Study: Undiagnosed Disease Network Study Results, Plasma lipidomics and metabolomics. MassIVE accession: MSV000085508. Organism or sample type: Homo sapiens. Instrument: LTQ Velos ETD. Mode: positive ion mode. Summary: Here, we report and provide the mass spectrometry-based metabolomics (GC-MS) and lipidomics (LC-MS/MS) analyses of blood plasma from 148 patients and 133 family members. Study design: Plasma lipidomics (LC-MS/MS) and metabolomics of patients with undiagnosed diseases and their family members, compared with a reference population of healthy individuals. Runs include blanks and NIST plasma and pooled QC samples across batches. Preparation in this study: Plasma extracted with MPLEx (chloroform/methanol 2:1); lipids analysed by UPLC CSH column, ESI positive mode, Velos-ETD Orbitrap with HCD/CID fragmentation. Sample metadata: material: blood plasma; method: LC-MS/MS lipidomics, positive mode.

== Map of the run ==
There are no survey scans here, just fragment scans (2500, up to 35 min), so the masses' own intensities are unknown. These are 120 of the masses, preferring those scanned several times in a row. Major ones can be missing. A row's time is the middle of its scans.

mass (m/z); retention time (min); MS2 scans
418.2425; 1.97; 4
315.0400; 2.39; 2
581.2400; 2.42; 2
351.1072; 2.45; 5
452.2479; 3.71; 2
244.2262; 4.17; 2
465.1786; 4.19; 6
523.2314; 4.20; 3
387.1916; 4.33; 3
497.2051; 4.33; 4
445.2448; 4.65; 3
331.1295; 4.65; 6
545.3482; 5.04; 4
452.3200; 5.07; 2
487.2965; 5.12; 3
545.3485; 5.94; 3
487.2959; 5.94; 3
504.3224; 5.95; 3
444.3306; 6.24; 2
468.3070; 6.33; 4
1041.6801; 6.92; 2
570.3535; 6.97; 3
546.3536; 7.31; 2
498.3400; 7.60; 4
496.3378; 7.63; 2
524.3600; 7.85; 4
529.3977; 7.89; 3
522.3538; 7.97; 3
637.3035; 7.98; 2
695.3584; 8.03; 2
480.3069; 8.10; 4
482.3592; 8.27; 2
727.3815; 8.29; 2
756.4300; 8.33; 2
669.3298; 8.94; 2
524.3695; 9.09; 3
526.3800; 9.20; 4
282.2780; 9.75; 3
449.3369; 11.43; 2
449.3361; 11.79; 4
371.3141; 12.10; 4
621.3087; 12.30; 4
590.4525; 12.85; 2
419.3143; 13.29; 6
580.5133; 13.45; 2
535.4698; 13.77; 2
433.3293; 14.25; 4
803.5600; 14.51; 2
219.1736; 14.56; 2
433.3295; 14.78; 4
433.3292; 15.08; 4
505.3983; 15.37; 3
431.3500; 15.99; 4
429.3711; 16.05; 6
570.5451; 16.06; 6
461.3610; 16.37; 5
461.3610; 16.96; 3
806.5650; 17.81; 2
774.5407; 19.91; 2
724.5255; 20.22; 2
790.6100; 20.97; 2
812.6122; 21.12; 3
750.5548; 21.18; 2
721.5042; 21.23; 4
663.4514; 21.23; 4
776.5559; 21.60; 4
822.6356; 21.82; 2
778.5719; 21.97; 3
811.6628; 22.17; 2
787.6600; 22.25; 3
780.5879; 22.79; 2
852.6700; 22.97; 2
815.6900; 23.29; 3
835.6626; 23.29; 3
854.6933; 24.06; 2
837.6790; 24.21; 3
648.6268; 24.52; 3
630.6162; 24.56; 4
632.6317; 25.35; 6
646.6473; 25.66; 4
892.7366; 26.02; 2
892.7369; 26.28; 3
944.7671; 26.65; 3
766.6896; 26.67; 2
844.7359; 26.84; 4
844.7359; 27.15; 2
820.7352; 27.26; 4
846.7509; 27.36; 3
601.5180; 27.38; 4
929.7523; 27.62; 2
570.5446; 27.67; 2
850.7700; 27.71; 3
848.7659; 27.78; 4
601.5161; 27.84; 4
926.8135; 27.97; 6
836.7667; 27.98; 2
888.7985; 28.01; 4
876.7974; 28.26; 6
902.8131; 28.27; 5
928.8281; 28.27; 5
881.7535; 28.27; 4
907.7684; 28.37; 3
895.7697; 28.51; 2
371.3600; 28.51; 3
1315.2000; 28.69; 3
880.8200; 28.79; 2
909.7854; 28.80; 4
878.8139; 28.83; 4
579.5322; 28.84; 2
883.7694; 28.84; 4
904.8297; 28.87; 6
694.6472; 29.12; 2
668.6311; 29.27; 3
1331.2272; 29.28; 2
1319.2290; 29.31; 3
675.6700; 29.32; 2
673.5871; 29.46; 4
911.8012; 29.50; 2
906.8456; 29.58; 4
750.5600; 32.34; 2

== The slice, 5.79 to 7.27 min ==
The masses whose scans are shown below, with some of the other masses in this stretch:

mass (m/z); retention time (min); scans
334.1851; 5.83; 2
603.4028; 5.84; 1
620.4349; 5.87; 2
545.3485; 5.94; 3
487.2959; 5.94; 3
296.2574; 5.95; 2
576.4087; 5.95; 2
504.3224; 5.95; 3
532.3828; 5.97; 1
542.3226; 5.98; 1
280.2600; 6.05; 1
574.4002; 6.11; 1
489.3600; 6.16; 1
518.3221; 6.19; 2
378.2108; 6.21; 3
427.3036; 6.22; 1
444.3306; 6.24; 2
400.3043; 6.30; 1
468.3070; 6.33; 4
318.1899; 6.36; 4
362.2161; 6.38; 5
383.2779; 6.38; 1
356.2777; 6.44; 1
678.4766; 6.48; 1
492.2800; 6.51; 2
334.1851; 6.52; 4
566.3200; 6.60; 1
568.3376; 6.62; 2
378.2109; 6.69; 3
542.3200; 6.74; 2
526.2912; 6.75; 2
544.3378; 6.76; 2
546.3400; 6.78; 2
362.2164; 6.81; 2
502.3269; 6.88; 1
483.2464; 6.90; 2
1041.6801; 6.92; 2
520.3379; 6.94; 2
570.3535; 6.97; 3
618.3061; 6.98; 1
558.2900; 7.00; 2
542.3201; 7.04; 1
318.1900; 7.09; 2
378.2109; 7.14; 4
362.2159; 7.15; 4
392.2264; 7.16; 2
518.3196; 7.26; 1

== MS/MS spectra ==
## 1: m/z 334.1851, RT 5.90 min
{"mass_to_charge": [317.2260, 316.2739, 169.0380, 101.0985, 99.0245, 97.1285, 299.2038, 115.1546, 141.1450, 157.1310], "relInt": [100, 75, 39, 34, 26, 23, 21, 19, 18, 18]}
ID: The ion is C15H28NO7+. A better scan would help confirm this. Much of the strong signal is not assigned to this ion.

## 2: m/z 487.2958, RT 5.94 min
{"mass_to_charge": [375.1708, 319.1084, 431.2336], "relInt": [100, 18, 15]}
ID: [M+H]+ of C29H43O4P; best candidate, uncertain: CC(C)(C)c1cc2c(c(C(C)(C)C)c1)OP(=O)(O)Oc1c(cc(C(C)(C)C)cc1C(C)(C)C)C2. Estimated probability 0.53.
Assigned peaks:
  m/z 431.2336 C25H36O4P+ loss of C4H8
  m/z 375.1708 C21H28O4P+ loss of C8H16
  m/z 319.1084 C17H20O4P+ loss of C12H24
Possible structures for C29H43O4P [M+H]+ (probability):
  CC(C)(C)c1cc2c(c(C(C)(C)C)c1)OP(=O)(O)Oc1c(cc(C(C)(C)C)cc1C(C)(C)C)C2 0.53
  CC(C)(C)c1ccc2c(C(C)(C)C)c1Cc1c(C(C)(C)C)ccc(c1C(C)(C)C)OP(=O)(O)O2 0.04
  COP1(=O)Oc2c(cc(C(C)(C)C)cc2C(C)(C)C)-c2cc(C(C)(C)C)cc(C(C)(C)C)c2O1 0.04
  CC(C)(C)c1cc2c(c(C(C)(C)C)c1)Cc1c(cc(C(C)(C)C)cc1C(C)(C)C)OP(=O)(O)O2 0.04
  something else 0.35

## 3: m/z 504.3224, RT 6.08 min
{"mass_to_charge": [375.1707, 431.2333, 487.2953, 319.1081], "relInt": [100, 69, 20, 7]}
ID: Elutes with scan 2, and together they fit one molecule, C29H43O4P, as [M+H]+ there and [M+NH4]+ here. So this ion is probably C29H47NO4P+.
Assigned peaks:
  m/z 487.2953 C29H44O4P+ loss of NH3
  m/z 431.2333 C25H36O4P+ loss of C4H11N
  m/z 375.1707 C21H28O4P+ loss of C8H19N
  m/z 319.1081 C17H20O4P+ loss of C12H27N
Possible structures for C29H43O4P [M+NH4]+ (probability):
  CC(C)(C)c1cc2c(c(C(C)(C)C)c1)OP(=O)(O)Oc1c(cc(C(C)(C)C)cc1C(C)(C)C)C2 0.47
  something else 0.53

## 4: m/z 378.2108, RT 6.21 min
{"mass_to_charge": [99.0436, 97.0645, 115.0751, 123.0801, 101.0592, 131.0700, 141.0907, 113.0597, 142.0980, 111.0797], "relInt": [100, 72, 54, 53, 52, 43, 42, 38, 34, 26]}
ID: Tentative composition C17H32NO8+. The call may need more than this one scan. Estimated probability 0.54.
Assigned peaks:
  m/z 141.0907 C8H13O2+
  m/z 131.0700 C6H11O3+
  m/z 123.0801 C8H11O+
  m/z 115.0751 C6H11O2+
  m/z 113.0597 C6H9O2+
  m/z 111.0797 C7H11O+
  m/z 101.0592 C5H9O2+
  m/z 99.0436 C5H7O2+
  m/z 97.0645 C6H9O+

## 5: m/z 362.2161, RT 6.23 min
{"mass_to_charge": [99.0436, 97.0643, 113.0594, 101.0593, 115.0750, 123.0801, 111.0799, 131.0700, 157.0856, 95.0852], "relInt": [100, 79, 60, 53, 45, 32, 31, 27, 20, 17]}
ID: C17H32NO7+; most likely C17H28O7 as [M+NH4]+. No structure assigned. Estimated probability 0.80.
Assigned peaks:
  m/z 157.0856 C8H13O3+
  m/z 131.0700 C6H11O3+
  m/z 123.0801 C8H11O+
  m/z 115.0750 C6H11O2+
  m/z 113.0594 C6H9O2+
  m/z 111.0799 C7H11O+
  m/z 101.0593 C5H9O2+
  m/z 99.0436 C5H7O2+
  m/z 97.0643 C6H9O+
  m/z 95.0852 C7H11+

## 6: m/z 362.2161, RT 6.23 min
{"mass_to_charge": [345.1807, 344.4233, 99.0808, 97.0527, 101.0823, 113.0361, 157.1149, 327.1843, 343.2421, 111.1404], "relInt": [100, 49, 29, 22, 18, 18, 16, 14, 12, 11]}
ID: The ion is C17H32NO7+. A better scan would help confirm this.

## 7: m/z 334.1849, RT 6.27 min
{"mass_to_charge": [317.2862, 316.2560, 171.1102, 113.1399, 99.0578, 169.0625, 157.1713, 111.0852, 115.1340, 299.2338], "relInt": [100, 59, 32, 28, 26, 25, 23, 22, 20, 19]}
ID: The ion is C15H28NO7+. A better scan would help confirm this. Much of the strong signal is not assigned to this ion.

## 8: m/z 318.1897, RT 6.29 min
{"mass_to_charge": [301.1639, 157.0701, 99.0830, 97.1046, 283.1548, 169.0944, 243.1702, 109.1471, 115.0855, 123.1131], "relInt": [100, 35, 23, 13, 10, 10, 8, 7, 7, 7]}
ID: Tentative composition C15H28NO6+. Estimated probability 0.52.
Assigned peaks:
  m/z 301.1639 C15H25O6+ loss of NH3

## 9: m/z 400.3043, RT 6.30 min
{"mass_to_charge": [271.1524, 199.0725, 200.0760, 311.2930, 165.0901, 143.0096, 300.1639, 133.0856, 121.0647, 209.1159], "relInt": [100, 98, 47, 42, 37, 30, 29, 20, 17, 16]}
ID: Likely Triton X-45(n=4), CC(C)(C)CC(C)(C)c1ccc(OCCOCCOCCOCCO)cc1 (C22H38O5, [M+NH4]+).

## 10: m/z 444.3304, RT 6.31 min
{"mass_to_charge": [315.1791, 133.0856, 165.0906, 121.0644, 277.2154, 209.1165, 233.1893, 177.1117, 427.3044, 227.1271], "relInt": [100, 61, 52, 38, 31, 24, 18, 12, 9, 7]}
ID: Likely CC(C)(C)CC(C)(C)c1ccc(OCCOCCOCCOCCOCCO)cc1 (C24H42O6, [M+NH4]+). Estimated probability 0.71.
Assigned peaks:
  m/z 427.3044 C24H43O6+ loss of NH3
  m/z 315.1791 C16H27O6+ (piece *c1ccc(OCCOCCOCCOCCOCCO)cc1)
  m/z 233.1893 C16H25O+ (piece *CCOc1ccc(C(C)(C)CC(C)(C)C)cc1)
  m/z 227.1271 C12H19O4+
  m/z 209.1165 C12H17O3+
  m/z 165.0906 C10H13O2+
  m/z 121.0644 C8H9O+
Possible structures for C24H42O6 [M+NH4]+ (probability):
  CC(C)(C)CC(C)(C)c1ccc(OCCOCCOCCOCCOCCO)cc1 0.71
  CCCCCC(C)(C)c1ccc(OCCOCCOCCOCCOCCO)cc1 0.04
  something else 0.25

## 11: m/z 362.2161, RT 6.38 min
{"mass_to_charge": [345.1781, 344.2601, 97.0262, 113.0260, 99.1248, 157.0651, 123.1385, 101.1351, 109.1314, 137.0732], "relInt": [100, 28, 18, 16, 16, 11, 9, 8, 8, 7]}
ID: The ion is C17H32NO7+. A better scan would help confirm this.

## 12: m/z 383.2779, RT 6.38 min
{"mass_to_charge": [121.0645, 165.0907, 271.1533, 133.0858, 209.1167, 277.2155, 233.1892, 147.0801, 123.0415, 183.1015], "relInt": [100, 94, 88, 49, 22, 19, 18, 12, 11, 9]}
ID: Appears at about the same time as scan 9, and the two masses fit one molecule, C22H38O5, as [M+NH4]+ there and [M+H]+ here. Likely Triton X-45(n=4), CC(C)(C)CC(C)(C)c1ccc(OCCOCCOCCOCCO)cc1 (C22H38O5, [M+H]+). Estimated probability 0.73.
Assigned peaks:
  m/z 277.2155 C18H29O2+ (piece *CCOCCOc1ccc(C(C)(C)CC(C)(C)C)cc1)
  m/z 271.1533 C14H23O5+ (piece *c1ccc(OCCOCCOCCOCCO)cc1)
  m/z 233.1892 C16H25O+ (piece *CCOc1ccc(C(C)(C)CC(C)(C)C)cc1)
  m/z 209.1167 C12H17O3+ loss of C10H22O2
  m/z 183.1015 C10H15O3+
  m/z 165.0907 C10H13O2+
  m/z 147.0801 C10H11O+
  m/z 121.0645 C8H9O+
Possible structures for C22H38O5 [M+H]+ (probability):
  Triton X-45(n=4), CC(C)(C)CC(C)(C)c1ccc(OCCOCCOCCOCCO)cc1 0.73
  something else 0.27

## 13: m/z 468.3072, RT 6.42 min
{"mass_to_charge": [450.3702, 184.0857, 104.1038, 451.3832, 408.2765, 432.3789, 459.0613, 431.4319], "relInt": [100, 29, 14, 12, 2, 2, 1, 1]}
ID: Tentative composition C22H47NO7P+. A better scan would help confirm this. Much of the strong signal is not assigned to this ion.

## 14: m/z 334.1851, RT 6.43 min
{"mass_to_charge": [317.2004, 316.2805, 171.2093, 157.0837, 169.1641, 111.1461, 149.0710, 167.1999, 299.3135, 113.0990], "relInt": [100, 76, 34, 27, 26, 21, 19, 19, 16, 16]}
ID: The ion is C15H28NO7+. A better scan would help confirm this. Much of the strong signal is not assigned to this ion.

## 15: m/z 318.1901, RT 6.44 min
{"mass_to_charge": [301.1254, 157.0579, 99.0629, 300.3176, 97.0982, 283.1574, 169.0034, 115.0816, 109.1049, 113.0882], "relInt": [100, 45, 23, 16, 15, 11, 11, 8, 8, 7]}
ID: The ion is C15H28NO6+. A better scan would help confirm this. Much of the strong signal is not assigned to this ion.

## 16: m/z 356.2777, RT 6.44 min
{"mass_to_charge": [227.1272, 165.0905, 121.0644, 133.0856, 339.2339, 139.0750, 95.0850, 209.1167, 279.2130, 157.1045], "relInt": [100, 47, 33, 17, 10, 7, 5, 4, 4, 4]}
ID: [M+NH4]+ of C20H34O4; best candidate, uncertain: CC(C)(C)CC(C)(C)c1ccc(OCCOCCOCCO)cc1. Estimated probability 0.64. Class: Benzene and substituted derivatives.
Assigned peaks:
  m/z 227.1272 C12H19O4+ loss of C8H19N
  m/z 165.0905 C10H13O2+
  m/z 139.0750 C8H11O2+
  m/z 121.0644 C8H9O+
  m/z 95.0850 C7H11+
Possible structures for C20H34O4 [M+NH4]+ (probability):
  CC(C)(C)CC(C)(C)c1ccc(OCCOCCOCCO)cc1 0.64
  CCCCCC(C)(C)c1ccc(OCCOCCOCCO)cc1 0.06
  something else 0.30

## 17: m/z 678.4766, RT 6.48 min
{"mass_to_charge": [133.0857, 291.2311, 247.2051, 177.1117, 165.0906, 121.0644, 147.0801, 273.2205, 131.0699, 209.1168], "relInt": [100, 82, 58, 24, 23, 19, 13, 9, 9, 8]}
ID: Tentatively CCCCCCCCCc1ccc(OCCOCCOCCOCCOCCOCCOCCOCCOCCOCCO)cc1 or a related isomer (C35H64O11, [M+NH4]+). Estimated probability 0.53.
Assigned peaks:
  m/z 291.2311 C19H31O2+
  m/z 273.2205 C19H29O+
  m/z 247.2051 C17H27O+
  m/z 209.1168 C12H17O3+
  m/z 177.1117 C8H17O4+
  m/z 165.0906 C10H13O2+
  m/z 147.0801 C10H11O+
  m/z 133.0857 C6H13O3+
  m/z 131.0699 C6H11O3+
  m/z 121.0644 C8H9O+
Possible structures for C35H64O11 [M+NH4]+ (probability):
  CCCCCCCCCc1ccc(OCCOCCOCCOCCOCCOCCOCCOCCOCCOCCO)cc1 0.34
  CC(C)CC(C)CC(C)c1ccc(OCCOCCOCCOCCOCCOCCOCCOCCOCCOCCO)cc1 0.06
  CCC(C)CCC(CC)c1ccc(OCCOCCOCCOCCOCCOCCOCCOCCOCCOCCO)cc1 0.06
  CCCCCCC(C)(C)c1ccc(OCCOCCOCCOCCOCCOCCOCCOCCOCCOCCO)cc1 0.04
  CC(C)CCCCCCc1ccc(OCCOCCOCCOCCOCCOCCOCCOCCOCCOCCO)cc1 0.03
  something else 0.47

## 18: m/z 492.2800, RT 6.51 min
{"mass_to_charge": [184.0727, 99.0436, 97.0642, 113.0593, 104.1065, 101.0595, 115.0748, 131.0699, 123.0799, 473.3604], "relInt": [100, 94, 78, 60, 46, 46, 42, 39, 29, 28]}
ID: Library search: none. No confident formula. By mass alone: 131.0699 C6H11O3+, 123.0799 C8H11O+, 115.0748 C6H11O2+, 113.0593 C6H9O2+, 104.1065 C5H14NO+, 101.0595 C5H9O2+, 99.0436 C5H7O2+, 97.0642 C6H9O+. Commonly read as 104.1065 (choline), though other structures fit.

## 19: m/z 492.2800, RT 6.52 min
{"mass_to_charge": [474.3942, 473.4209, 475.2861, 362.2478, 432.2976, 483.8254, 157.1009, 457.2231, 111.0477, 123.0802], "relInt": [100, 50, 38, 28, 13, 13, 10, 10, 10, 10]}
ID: Tentative composition C23H42NO10+. A better scan would help confirm this.

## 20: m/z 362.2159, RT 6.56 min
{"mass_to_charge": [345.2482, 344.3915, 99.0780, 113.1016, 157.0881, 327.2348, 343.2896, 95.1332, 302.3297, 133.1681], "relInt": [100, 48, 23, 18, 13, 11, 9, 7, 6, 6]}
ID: The ion is C17H32NO7+. A better scan would help confirm this.

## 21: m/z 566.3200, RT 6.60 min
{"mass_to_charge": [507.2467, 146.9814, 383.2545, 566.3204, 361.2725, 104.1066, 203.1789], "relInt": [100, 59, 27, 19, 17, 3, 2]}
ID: Probably LPC 20:4, C28H50NO7P, as [M+Na]+. Estimated probability 0.89.
Assigned peaks:
  m/z 566.3204 C28H50NNaO7P+ (precursor)
  m/z 507.2467 C25H41NaO7P+ loss of C3H9N
  m/z 361.2725 C23H37O3+
  m/z 146.9814 C2H5NaO4P+

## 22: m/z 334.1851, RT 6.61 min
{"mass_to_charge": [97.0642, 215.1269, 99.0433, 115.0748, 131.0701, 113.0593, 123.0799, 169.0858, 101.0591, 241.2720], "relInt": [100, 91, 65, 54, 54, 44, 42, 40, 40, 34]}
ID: C15H28NO7+; most likely C15H24O7 as [M+NH4]+. No structure assigned. A better scan would help confirm this. Estimated probability 0.75.
Assigned peaks:
  m/z 215.1269 C11H19O4+ loss of C4H9NO3
  m/z 169.0858 C9H13O3+ loss of C6H15NO4
  m/z 131.0701 C6H11O3+
  m/z 123.0799 C8H11O+
  m/z 115.0748 C6H11O2+
  m/z 113.0593 C6H9O2+
  m/z 101.0591 C5H9O2+
  m/z 99.0433 C5H7O2+
  m/z 97.0642 C6H9O+

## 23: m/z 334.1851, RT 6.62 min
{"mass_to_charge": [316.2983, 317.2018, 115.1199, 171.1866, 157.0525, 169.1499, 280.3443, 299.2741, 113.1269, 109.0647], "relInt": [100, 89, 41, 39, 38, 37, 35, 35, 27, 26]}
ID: The ion is C15H28NO7+. A better scan would help confirm this. Much of the strong signal is not assigned to this ion.

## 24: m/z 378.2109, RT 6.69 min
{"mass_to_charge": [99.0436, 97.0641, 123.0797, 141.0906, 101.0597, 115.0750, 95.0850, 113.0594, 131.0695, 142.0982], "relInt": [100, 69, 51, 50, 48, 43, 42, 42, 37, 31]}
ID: Tentative composition C17H32NO8+. The call may need more than this one scan. Estimated probability 0.60.
Assigned peaks:
  m/z 141.0906 C8H13O2+
  m/z 131.0695 C6H11O3+
  m/z 123.0797 C8H11O+
  m/z 115.0750 C6H11O2+
  m/z 113.0594 C6H9O2+
  m/z 101.0597 C5H9O2+
  m/z 99.0436 C5H7O2+
  m/z 97.0641 C6H9O+
  m/z 95.0850 C7H11+

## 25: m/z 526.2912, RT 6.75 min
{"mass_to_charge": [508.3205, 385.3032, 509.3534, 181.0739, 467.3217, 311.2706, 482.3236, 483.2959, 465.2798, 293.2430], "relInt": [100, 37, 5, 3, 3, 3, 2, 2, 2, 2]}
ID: The ion is C27H45NO7P+. A better scan would help confirm this.

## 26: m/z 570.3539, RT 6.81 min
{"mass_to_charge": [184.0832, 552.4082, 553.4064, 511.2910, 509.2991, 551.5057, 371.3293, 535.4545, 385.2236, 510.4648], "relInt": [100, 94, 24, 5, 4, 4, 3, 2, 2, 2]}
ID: Tentative composition C30H53NO7P+. A better scan would help confirm this. Much of the strong signal is not assigned to this ion.

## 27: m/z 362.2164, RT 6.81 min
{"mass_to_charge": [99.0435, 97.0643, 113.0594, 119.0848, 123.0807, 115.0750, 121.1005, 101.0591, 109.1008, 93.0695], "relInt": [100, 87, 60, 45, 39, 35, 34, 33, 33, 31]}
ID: Tentative composition C17H32NO7+. Estimated probability 0.59.
Assigned peaks:
  m/z 123.0807 C8H11O+
  m/z 121.1005 C9H13+
  m/z 119.0848 C9H11+
  m/z 115.0750 C6H11O2+
  m/z 113.0594 C6H9O2+
  m/z 109.1008 C8H13+
  m/z 101.0591 C5H9O2+
  m/z 99.0435 C5H7O2+
  m/z 97.0643 C6H9O+
  m/z 93.0695 C7H9+

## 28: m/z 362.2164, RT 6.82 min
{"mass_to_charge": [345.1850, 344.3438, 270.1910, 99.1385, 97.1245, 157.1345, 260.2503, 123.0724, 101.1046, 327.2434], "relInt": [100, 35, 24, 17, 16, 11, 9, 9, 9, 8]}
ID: Tentative composition C17H32NO7+. A better scan would help confirm this.

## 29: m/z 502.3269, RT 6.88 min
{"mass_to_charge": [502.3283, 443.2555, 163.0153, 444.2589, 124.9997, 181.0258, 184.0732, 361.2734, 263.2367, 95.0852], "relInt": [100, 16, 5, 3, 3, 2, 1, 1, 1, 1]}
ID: Tentative composition C26H49NO6P+. Estimated probability 0.88.
Assigned peaks:
  m/z 502.3283 C26H49NO6P+ (precursor)
  m/z 443.2555 C23H40O6P+ loss of C3H9N
  m/z 361.2734 C23H37O3+
  m/z 184.0732 C5H15NO4P+
  m/z 181.0258 C5H10O5P+
  m/z 163.0153 C5H8O4P+
  m/z 124.9997 C2H6O4P+

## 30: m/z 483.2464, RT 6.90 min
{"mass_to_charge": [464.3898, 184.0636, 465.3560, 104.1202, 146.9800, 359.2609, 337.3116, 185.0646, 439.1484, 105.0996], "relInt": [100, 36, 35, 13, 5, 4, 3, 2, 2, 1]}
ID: Tentative composition C23H41NaO7P+. This ion alone may not settle the call. Much of the strong signal is not assigned to this ion.

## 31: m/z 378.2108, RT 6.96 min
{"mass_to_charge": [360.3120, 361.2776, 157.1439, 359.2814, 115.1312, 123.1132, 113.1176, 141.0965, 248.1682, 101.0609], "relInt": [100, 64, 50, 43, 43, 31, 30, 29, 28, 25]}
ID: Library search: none. No confident formula. By mass alone: 157.1439 C7H17N4+.

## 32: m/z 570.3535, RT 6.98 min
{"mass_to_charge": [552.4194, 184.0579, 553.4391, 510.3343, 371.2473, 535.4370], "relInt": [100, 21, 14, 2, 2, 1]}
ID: Tentative composition C30H53NO7P+. A better scan would help confirm this. Much of the strong signal is not assigned to this ion.

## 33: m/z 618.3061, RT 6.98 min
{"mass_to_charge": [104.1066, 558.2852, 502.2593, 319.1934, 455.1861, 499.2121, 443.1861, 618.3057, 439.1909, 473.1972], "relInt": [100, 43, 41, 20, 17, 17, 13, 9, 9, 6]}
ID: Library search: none. No confident formula. Losses from the precursor: C2H4O2 to 558.2852. By mass alone: 104.1066 C5H14NO+. Commonly read as 104.1066 (choline), though other structures fit.

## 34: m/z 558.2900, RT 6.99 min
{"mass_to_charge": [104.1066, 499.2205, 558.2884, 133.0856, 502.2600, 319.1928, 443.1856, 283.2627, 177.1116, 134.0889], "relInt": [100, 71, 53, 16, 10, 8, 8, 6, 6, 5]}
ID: Tentative composition C28H40N5O7+. The call may need more than this one scan. Estimated probability 0.67.
Assigned peaks:
  m/z 558.2884 C28H40N5O7+ (precursor)
  m/z 283.2627 C18H35O2+
  m/z 104.1066 C5H14NO+

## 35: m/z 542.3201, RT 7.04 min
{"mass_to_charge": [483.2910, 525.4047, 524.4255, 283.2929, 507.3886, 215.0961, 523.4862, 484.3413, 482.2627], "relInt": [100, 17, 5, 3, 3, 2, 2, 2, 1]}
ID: The ion is C26H50NNaO7P+. A better scan would help confirm this.

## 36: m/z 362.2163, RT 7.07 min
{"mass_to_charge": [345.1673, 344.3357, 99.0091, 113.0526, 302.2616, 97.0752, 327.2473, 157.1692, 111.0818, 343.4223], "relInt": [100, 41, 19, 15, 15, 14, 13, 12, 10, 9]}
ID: The ion is C17H32NO7+. A better scan would help confirm this. Much of the strong signal is not assigned to this ion.

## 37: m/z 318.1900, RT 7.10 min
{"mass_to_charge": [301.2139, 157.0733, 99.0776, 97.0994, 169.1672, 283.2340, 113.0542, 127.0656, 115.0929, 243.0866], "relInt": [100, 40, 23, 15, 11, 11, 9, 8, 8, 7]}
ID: The ion is C15H28NO6+. A better scan would help confirm this. Much of the strong signal is not assigned to this ion.

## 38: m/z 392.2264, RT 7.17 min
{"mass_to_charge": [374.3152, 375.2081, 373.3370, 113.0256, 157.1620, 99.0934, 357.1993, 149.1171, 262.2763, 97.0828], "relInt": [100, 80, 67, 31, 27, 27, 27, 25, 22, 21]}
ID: Tentative composition C18H34NO8+. A better scan would help confirm this.

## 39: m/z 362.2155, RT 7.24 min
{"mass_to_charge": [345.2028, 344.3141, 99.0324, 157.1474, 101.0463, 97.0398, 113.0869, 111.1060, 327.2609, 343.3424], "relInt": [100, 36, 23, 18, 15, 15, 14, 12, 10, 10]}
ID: The ion is C17H32NO7+. A better scan would help confirm this. Much of the strong signal is not assigned to this ion.

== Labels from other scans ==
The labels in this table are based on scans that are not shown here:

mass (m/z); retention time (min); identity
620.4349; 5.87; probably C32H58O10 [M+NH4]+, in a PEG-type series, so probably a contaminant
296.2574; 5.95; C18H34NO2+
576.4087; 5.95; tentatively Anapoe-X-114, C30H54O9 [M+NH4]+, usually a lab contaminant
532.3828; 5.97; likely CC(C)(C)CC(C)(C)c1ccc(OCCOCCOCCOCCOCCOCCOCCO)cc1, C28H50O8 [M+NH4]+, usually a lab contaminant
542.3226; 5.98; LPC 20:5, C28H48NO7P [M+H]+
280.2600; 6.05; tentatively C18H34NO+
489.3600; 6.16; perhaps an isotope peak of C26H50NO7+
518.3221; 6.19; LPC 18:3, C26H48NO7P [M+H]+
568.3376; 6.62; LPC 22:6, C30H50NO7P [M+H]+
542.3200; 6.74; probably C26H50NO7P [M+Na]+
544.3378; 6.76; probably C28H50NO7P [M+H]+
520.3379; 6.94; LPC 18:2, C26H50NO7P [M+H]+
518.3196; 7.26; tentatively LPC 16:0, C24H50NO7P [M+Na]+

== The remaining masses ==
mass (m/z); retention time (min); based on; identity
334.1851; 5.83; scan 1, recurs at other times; probably C15H28NO7+ (the spectrum may be mixed) (perhaps background, or a peak's tail)
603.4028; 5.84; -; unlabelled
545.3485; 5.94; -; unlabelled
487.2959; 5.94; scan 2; tentatively CC(C)(C)c1cc2c(c(C(C)(C)C)c1)OP(=O)(O)Oc1c(cc(C(C)(C)C)cc1C(C)(C)C)C2, C29H43O4P [M+H]+, usually a lab contaminant
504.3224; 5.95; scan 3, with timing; probably [M+NH4]+ of the molecule that gives 487.2959 (C29H43O4P), usually a lab contaminant
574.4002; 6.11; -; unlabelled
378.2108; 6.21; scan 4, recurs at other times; tentatively C17H32NO8+ (perhaps background, or a peak's tail)
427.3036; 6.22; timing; probably [M+H]+ of the molecule that gives 444.3306 (likely CC(C)(C)CC(C)(C)c1ccc(OCCOCCOCCOCCOCCO)cc1), usually a lab contaminant
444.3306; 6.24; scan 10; likely CC(C)(C)CC(C)(C)c1ccc(OCCOCCOCCOCCOCCO)cc1, C24H42O6 [M+NH4]+, usually a lab contaminant
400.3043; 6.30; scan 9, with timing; probably [M+NH4]+ of the molecule that gives 383.2779 (likely Triton X-45(n=4)), usually a lab contaminant
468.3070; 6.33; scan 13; tentatively C22H47NO7P+ (the spectrum may be mixed)
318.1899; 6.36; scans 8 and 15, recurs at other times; tentatively C15H28NO6+ (perhaps background, or a peak's tail)
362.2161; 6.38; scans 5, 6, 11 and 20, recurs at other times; probably C17H28O7 [M+NH4]+ (perhaps background, or a peak's tail)
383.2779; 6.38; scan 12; likely Triton X-45(n=4), C22H38O5 [M+H]+, usually a lab contaminant
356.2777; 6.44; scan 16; tentatively CC(C)(C)CC(C)(C)c1ccc(OCCOCCOCCO)cc1, C20H34O4 [M+NH4]+, usually a lab contaminant
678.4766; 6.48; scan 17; tentatively CCCCCCCCCc1ccc(OCCOCCOCCOCCOCCOCCOCCOCCOCCOCCO)cc1 or an isomer, C35H64O11 [M+NH4]+, usually a lab contaminant
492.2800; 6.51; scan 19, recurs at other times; tentatively C23H42NO10+ (perhaps background, or a peak's tail)
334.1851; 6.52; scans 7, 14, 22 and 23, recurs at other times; probably C15H24O7 [M+NH4]+ (perhaps background, or a peak's tail)
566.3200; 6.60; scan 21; likely LPC 20:4, C28H50NO7P [M+Na]+
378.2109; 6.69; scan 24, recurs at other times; tentatively C17H32NO8+ (perhaps background, or a peak's tail)
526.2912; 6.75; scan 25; probably C27H45NO7P+
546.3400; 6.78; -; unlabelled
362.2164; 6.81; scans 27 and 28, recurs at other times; tentatively C17H32NO7+ (perhaps background, or a peak's tail)
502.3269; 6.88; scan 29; tentatively C26H49NO6P+
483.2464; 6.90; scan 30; tentatively C23H41NaO7P+ (the spectrum may be mixed)
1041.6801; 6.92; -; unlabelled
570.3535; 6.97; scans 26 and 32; tentatively C30H53NO7P+ (the spectrum may be mixed)
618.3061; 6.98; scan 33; unlabelled
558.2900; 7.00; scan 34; tentatively C28H40N5O7+
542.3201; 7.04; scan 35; probably C26H50NNaO7P+
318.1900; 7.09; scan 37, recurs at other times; probably C15H28NO6+ (the spectrum may be mixed) (perhaps background, or a peak's tail)
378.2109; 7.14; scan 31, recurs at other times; unlabelled (perhaps background, or a peak's tail)
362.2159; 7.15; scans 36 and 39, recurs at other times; probably C17H32NO7+ (the spectrum may be mixed) (perhaps background, or a peak's tail)
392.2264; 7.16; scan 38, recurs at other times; tentatively C18H34NO8+ (perhaps background, or a peak's tail)

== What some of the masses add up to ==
- At 5.94 min, 2 masses probably come from one molecule, tentatively CC(C)(C)c1cc2c(c(C(C)(C)C)c1)OP(=O)(O)Oc1c(cc(C(C)(C)C)cc1C(C)(C)C)C2 (C29H43O4P), usually a lab contaminant: 487.2959 [M+H]+ and 504.3224 [M+NH4]+.
- At 6.24 min, 2 masses probably come from one molecule, likely CC(C)(C)CC(C)(C)c1ccc(OCCOCCOCCOCCOCCO)cc1 (C24H42O6), usually a lab contaminant: 444.3306 [M+NH4]+ and 427.3036 [M+H]+.
- At 6.38 min, 2 masses probably come from one molecule, likely Triton X-45(n=4) (C22H38O5), usually a lab contaminant: 383.2779 [M+H]+ and 400.3043 [M+NH4]+.